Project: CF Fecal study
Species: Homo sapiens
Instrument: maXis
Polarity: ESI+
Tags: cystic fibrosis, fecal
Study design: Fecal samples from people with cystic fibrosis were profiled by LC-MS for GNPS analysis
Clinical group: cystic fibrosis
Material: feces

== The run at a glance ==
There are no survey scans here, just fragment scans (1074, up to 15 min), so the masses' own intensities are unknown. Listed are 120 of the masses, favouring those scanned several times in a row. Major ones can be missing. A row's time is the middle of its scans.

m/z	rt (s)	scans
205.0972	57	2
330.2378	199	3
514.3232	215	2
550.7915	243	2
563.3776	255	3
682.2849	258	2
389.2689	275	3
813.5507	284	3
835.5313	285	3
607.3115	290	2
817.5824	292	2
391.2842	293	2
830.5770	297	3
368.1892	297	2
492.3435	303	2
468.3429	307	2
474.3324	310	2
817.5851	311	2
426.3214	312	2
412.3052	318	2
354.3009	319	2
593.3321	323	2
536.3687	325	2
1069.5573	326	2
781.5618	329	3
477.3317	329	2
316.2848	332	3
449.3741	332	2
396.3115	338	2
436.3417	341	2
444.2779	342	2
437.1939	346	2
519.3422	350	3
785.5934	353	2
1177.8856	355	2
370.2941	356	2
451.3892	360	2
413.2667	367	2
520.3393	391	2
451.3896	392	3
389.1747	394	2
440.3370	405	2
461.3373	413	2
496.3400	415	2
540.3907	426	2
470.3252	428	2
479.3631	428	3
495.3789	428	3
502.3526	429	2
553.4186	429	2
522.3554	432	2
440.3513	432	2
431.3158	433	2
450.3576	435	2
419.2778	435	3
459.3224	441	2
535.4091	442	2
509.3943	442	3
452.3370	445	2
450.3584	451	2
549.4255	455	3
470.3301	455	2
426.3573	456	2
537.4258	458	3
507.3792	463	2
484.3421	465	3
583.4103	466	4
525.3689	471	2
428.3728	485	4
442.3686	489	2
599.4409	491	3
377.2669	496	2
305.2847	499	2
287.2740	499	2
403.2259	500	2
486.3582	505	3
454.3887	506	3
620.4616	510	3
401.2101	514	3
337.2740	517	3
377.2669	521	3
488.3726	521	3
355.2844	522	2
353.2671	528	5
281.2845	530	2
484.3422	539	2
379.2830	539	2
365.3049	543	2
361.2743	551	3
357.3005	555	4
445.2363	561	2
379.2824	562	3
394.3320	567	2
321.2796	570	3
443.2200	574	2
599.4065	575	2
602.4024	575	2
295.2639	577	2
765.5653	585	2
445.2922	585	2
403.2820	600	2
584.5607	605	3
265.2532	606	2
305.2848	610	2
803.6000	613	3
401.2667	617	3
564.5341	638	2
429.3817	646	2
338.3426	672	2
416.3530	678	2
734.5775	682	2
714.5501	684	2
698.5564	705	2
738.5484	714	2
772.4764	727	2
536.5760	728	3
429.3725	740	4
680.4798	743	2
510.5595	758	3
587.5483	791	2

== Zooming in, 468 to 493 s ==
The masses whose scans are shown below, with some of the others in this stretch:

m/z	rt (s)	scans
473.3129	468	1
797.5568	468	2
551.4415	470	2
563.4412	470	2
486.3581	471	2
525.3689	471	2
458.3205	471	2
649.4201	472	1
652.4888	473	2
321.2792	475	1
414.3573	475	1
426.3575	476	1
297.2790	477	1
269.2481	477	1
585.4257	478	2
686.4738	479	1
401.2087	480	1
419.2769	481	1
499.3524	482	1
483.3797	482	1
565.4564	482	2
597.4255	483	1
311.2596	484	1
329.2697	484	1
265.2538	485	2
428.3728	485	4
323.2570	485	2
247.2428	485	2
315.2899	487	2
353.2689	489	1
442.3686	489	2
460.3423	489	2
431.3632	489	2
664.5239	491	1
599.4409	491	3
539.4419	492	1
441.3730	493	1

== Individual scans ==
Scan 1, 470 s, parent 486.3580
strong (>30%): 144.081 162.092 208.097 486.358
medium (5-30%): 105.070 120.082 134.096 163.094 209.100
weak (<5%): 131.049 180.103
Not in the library, but it fragments like FA 19:1 amide of phenylalanine offset by +42.0106 = +C2H2O. Likely C30H47NO4, observed as [M+H]+. Treat the relationship as a lead only.
Peak formulas, by exact mass:
- 486.358 C30H48NO4+ precursor
- 208.097 C11H14NO3+
- 162.092 C10H12NO+
- 131.049 C9H7O+
- 120.082 C8H10N+

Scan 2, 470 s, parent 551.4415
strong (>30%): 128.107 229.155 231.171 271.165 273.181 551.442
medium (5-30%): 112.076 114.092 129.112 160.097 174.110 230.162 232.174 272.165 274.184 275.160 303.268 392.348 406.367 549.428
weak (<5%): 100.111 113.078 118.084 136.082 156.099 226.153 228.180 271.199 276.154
Formula candidates: C32H59N2O5+, score 0.70. Assuming C32H59N2O5+: fragment formulas: 406.367 C26H48NO2+, 303.268 C21H35O+, 275.160 C12H23N2O5+, 273.181 C13H25N2O4+, 272.165 C17H22NO2+, 271.165 C13H23N2O4+, 231.171 C11H23N2O3+, 229.155 C11H21N2O3+, 160.097 C7H14NO3+, 128.107 C7H14NO+, 114.092 C6H12NO+, 112.076 C6H10NO+. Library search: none.

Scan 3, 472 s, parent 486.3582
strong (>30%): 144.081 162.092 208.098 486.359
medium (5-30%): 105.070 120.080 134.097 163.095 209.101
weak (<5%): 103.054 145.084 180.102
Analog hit: FA 19:1 amide of phenylalanine | [M+H]+ | delta +42.0106 | +C2H2O. Likely C30H47NO4, observed as [M+H]+. The link is tentative.
Peak formulas, by exact mass:
- 486.359 C30H48NO4+ precursor
- 208.098 C11H14NO3+
- 162.092 C10H12NO+
- 120.080 C8H10N+
- 103.054 C8H7+

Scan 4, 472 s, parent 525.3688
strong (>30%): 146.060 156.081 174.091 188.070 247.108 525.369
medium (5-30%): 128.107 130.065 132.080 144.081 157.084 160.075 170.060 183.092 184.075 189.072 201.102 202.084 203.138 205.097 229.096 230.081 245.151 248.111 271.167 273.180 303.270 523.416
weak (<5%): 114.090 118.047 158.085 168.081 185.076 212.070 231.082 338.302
Ion C32H49N2O4+, likely [M+H]+ of C32H48N2O4; structure open.
Peak formulas, by exact mass:
- 525.369 C32H49N2O4+ precursor
- 273.180 C13H25N2O4+
- 247.108 C13H15N2O3+
- 230.081 C13H12NO3+
- 229.096 C13H13N2O2+
- 212.070 C13H10NO2+
- 205.097 C11H13N2O2+
- 203.138 C9H19N2O3+
- 201.102 C12H13N2O+
- 188.070 C11H10NO2+
- 184.075 C12H10NO+
- 183.092 C12H11N2+
- 174.091 C11H12NO+
- 170.060 C11H8NO+
- 168.081 C12H10N+
- 160.075 C10H10NO+
- 156.081 C11H10N+
- 146.060 C9H8NO+
- 144.081 C10H10N+
- 132.080 C9H10N+
- 130.065 C9H8N+
- 128.107 C7H14NO+

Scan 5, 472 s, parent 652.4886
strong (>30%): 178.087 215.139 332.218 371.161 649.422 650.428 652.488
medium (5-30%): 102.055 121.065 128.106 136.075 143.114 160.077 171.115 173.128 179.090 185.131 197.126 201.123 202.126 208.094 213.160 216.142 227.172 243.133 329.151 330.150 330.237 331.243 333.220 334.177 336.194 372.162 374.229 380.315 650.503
Small ions: 121.065 C8H9O+, 102.055 C4H8NO2+. No formula scored well. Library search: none.

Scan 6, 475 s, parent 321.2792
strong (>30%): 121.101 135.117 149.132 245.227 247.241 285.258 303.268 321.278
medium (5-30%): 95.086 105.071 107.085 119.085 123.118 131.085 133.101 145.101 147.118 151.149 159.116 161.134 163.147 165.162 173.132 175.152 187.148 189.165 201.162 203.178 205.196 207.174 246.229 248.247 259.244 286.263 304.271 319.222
A weak lead: FA 21:3, C21H36O2, [M+H]+.
Peak formulas, by exact mass:
- 321.278 C21H37O2+ precursor
- 303.268 C21H35O+ (H2O lost)
- 285.258 C21H33+ (2 H2O lost)
- 247.241 C18H31+ (C3H6O2 lost)
- 245.227 C18H29+ (C3H8O2 lost)
- 207.174 C14H23O+ (C7H14O lost)
- 205.196 C15H25+ (C6H12O2 lost)
- 173.132 C13H17+
- 163.147 C12H19+ (C9H18O2 lost)
- 149.132 C11H17+ (C10H20O2 lost)
- 145.101 C11H13+
- 135.117 C10H15+ (C11H22O2 lost)
- 133.101 C10H13+ (C11H24O2 lost)
- 131.085 C10H11+
- 121.101 C9H13+
- 119.085 C9H11+
- 107.085 C8H11+
- 105.071 C8H9+
- 95.086 C7H11+

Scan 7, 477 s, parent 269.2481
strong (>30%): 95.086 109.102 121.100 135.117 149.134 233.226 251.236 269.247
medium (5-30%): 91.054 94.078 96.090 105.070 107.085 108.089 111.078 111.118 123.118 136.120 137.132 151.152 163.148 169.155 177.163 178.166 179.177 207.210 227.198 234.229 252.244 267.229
The ion is C17H33O2+.
Peak formulas, by exact mass:
- 269.247 C17H33O2+ precursor
- 251.236 C17H31O+ (H2O lost)
- 233.226 C17H29+ (2 H2O lost)
- 207.210 C15H27+ (C2H6O2 lost)
- 137.132 C10H17+ (C7H16O2 lost)
- 135.117 C10H15+
- 123.118 C9H15+ (C8H18O2 lost)
- 121.100 C9H13+
- 111.118 C8H15+ (C9H18O2 lost)
- 107.085 C8H11+
- 105.070 C8H9+
- 95.086 C7H11+ (C10H22O2 lost)
- 91.054 C7H7+

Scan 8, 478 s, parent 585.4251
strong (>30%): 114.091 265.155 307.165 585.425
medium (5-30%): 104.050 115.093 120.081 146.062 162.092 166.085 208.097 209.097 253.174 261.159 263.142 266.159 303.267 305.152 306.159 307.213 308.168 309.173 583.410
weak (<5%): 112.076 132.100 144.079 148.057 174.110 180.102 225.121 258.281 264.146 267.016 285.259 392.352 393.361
Small ions: 120.081 C8H10N+, 112.076 C6H10NO+, 104.050 C7H6N+. No formula scored well. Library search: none.

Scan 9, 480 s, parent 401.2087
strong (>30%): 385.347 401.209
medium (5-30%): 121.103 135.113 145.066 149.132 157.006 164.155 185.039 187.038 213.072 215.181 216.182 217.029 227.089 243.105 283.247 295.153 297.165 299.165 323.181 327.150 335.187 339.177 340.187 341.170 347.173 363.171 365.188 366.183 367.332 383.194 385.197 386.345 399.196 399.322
Neutral losses: 2 H2O to 365.188. Small ions: 149.132 C11H17+. No formula scored well. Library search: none.

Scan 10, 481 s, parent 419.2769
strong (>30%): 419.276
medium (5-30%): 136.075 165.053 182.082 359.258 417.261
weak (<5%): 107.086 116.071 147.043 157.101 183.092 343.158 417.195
Small ions: 157.101 C12H13+, 116.071 C5H10NO2+, 107.086 C8H11+. No formula scored well. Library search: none.

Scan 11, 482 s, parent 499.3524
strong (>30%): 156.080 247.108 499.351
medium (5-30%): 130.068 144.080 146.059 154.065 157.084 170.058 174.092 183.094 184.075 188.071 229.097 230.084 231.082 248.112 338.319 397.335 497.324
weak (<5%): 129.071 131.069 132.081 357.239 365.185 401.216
Tentative composition C30H47N2O4+.
Peak formulas, by exact mass:
- 499.351 C30H47N2O4+ precursor
- 247.108 C13H15N2O3+
- 229.097 C13H13N2O2+
- 188.071 C11H10NO2+
- 184.075 C12H10NO+
- 174.092 C11H12NO+
- 154.065 C11H8N+
- 144.080 C10H10N+
- 132.081 C9H10N+
Chance of each structure for C30H46N2O4 [M+H]+:
- CCCCCCCCCC(=O)CCCCCCCCC(=O)NC(Cc1c[nH]c2ccccc12)C(=O)O (in silico) 0.11
- none of these 0.89

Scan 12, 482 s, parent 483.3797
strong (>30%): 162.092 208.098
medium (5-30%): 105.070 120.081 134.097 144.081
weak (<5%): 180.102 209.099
Small ions: 144.081 C10H10N+, 134.097 C9H12N+, 120.081 C8H10N+, 105.070 C8H9+. No formula scored well. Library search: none.

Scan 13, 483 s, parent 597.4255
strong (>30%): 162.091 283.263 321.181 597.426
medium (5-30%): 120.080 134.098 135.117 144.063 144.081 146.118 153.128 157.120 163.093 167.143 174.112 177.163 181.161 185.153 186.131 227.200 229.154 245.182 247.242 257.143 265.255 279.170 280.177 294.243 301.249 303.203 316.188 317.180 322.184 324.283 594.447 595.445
Small ions: 167.143 C11H19O+, 146.118 C7H16NO2+, 144.081 C10H10N+, 135.117 C10H15+, 120.080 C8H10N+. No formula scored well. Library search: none.

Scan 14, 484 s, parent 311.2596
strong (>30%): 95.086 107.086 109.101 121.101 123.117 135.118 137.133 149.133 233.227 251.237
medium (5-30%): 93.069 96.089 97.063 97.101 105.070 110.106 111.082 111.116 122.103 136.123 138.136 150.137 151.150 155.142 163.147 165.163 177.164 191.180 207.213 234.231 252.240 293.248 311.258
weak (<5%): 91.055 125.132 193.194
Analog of Avocadene 2-acetate (C=CCCCCCCCCCCCC(O)CC(CO)OC(C)=O); mass difference -18.0106, -H2O. Ion formula C19H35O3+. Suggests water lost: an anhydro form, or an in-source dehydration ion of the same compound. Treat the relationship as a lead only.
Peak formulas, by exact mass:
- 311.258 C19H35O3+ precursor
- 251.237 C17H31O+ (C2H4O2 lost)
- 233.227 C17H29+ (C2H6O3 lost)
- 193.194 C14H25+ (C5H10O3 lost)
- 191.180 C14H23+ (C5H12O3 lost)
- 177.164 C13H21+ (C6H14O3 lost)
- 163.147 C12H19+ (C7H16O3 lost)
- 149.133 C11H17+ (C8H18O3 lost)
- 137.133 C10H17+ (C9H18O3 lost)
- 135.118 C10H15+ (C9H20O3 lost)
- 123.117 C9H15+ (C10H20O3 lost)
- 121.101 C9H13+ (C10H22O3 lost)
- 111.116 C8H15+
- 109.101 C8H13+
- 107.086 C8H11+
- 105.070 C8H9+
- 97.101 C7H13+
- 95.086 C7H11+

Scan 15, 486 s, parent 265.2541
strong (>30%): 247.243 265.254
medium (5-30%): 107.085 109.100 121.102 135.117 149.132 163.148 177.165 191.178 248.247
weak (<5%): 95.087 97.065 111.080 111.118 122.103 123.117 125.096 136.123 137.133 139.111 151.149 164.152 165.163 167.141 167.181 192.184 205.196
The ion is C18H33O+. Likely class: Fatty Acyls.
Peak formulas, by exact mass:
- 265.254 C18H33O+ precursor
- 247.243 C18H31+ (H2O lost)
- 177.165 C13H21+ (C5H12O lost)
- 165.163 C12H21+ (C6H12O lost)
- 163.148 C12H19+ (C6H14O lost)
- 149.132 C11H17+ (C7H16O lost)
- 139.111 C9H15O+ (C9H18 lost)
- 137.133 C10H17+ (C8H16O lost)
- 135.117 C10H15+ (C8H18O lost)
- 123.117 C9H15+ (C9H18O lost)
- 121.102 C9H13+ (C9H20O lost)
- 111.080 C7H11O+ (C11H22 lost)
- 107.085 C8H11+ (C10H22O lost)
- 97.065 C6H9O+ (C12H24 lost)

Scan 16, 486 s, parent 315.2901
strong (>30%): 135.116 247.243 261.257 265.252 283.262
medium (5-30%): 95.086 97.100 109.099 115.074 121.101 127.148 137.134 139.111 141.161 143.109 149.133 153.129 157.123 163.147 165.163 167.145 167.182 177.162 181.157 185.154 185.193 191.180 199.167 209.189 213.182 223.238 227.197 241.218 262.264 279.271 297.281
Ion C19H39O3+, likely [M+H]+ of C19H38O3; structure open. Likely class: Fatty Acyls.
Peak formulas, by exact mass:
- 283.262 C18H35O2+ (CH4O lost)
- 265.252 C18H33O+
- 261.257 C19H33+ (3 H2O lost)
- 247.243 C18H31+
- 185.154 C11H21O2+ (C8H18O lost)
- 165.163 C12H21+
- 163.147 C12H19+
- 157.123 C9H17O2+ (C10H22O lost)
- 149.133 C11H17+
- 127.148 C9H19+ (C10H20O3 lost)
- 121.101 C9H13+
- 95.086 C7H11+

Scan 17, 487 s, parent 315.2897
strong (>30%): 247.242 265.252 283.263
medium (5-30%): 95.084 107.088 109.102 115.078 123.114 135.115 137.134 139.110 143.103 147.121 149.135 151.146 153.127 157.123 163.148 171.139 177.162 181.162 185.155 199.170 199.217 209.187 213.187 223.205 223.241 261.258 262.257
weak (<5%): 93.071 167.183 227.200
Ion C19H39O3+, likely [M+H]+ of C19H38O3; structure open. Likely class: Fatty Acyls.
Peak formulas, by exact mass:
- 283.263 C18H35O2+ (CH4O lost)
- 265.252 C18H33O+
- 261.258 C19H33+ (3 H2O lost)
- 247.242 C18H31+
- 227.200 C14H27O2+ (C5H12O lost)
- 223.241 C16H31+ (C3H8O3 lost)
- 199.170 C12H23O2+ (C7H16O lost)
- 171.139 C10H19O2+ (C9H20O lost)
- 163.148 C12H19+
- 157.123 C9H17O2+ (C10H22O lost)
- 153.127 C10H17O+
- 109.102 C8H13+
- 93.071 C7H9+

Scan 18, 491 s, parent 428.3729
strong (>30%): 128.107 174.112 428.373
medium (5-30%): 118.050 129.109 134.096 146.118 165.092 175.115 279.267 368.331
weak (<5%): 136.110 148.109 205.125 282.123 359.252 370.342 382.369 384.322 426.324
Formula candidates: C25H50NO4+, score 0.82. The first would be C25H49NO4 as [M+H]+. Assuming C25H50NO4+: peaks explained: 382.369 C24H48NO2+, 279.267 C19H35O+, 174.112 C8H16NO3+, 146.118 C7H16NO2+, 134.096 C9H12N+, 128.107 C7H14NO+, 118.050 C4H8NO3+. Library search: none.

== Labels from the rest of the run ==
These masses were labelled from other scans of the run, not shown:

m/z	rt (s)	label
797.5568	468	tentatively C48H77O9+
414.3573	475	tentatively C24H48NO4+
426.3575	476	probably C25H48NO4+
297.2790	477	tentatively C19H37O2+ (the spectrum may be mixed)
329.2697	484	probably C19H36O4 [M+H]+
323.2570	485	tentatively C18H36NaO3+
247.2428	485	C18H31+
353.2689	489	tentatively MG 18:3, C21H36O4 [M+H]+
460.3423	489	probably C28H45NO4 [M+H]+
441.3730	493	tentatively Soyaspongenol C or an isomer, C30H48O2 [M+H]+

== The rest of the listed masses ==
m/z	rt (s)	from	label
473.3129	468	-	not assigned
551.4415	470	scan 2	not assigned
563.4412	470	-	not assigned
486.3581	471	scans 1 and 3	probably C30H47NO4 [M+H]+
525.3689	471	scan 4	probably C32H48N2O4 [M+H]+
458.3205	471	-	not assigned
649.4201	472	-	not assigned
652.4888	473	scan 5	not assigned
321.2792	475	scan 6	tentatively FA 21:3, C21H36O2 [M+H]+
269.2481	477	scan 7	C17H33O2+
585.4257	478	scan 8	not assigned
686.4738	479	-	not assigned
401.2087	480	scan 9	not assigned
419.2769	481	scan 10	not assigned
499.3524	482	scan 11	tentatively C30H47N2O4+
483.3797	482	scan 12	not assigned
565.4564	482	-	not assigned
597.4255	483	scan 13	not assigned
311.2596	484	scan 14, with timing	probably [M+H-H2O]+ of the molecule that gives 329.2697 (C19H36O4)
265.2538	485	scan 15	C18H33O+
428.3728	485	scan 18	not assigned
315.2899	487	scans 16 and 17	probably C19H38O3 [M+H]+
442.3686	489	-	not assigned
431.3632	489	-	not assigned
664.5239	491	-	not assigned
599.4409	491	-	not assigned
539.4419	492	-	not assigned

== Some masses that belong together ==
- At 484 s, 2 masses probably come from one molecule, C19H36O4: 329.2697 [M+H]+ and 311.2596 [M+H-H2O]+.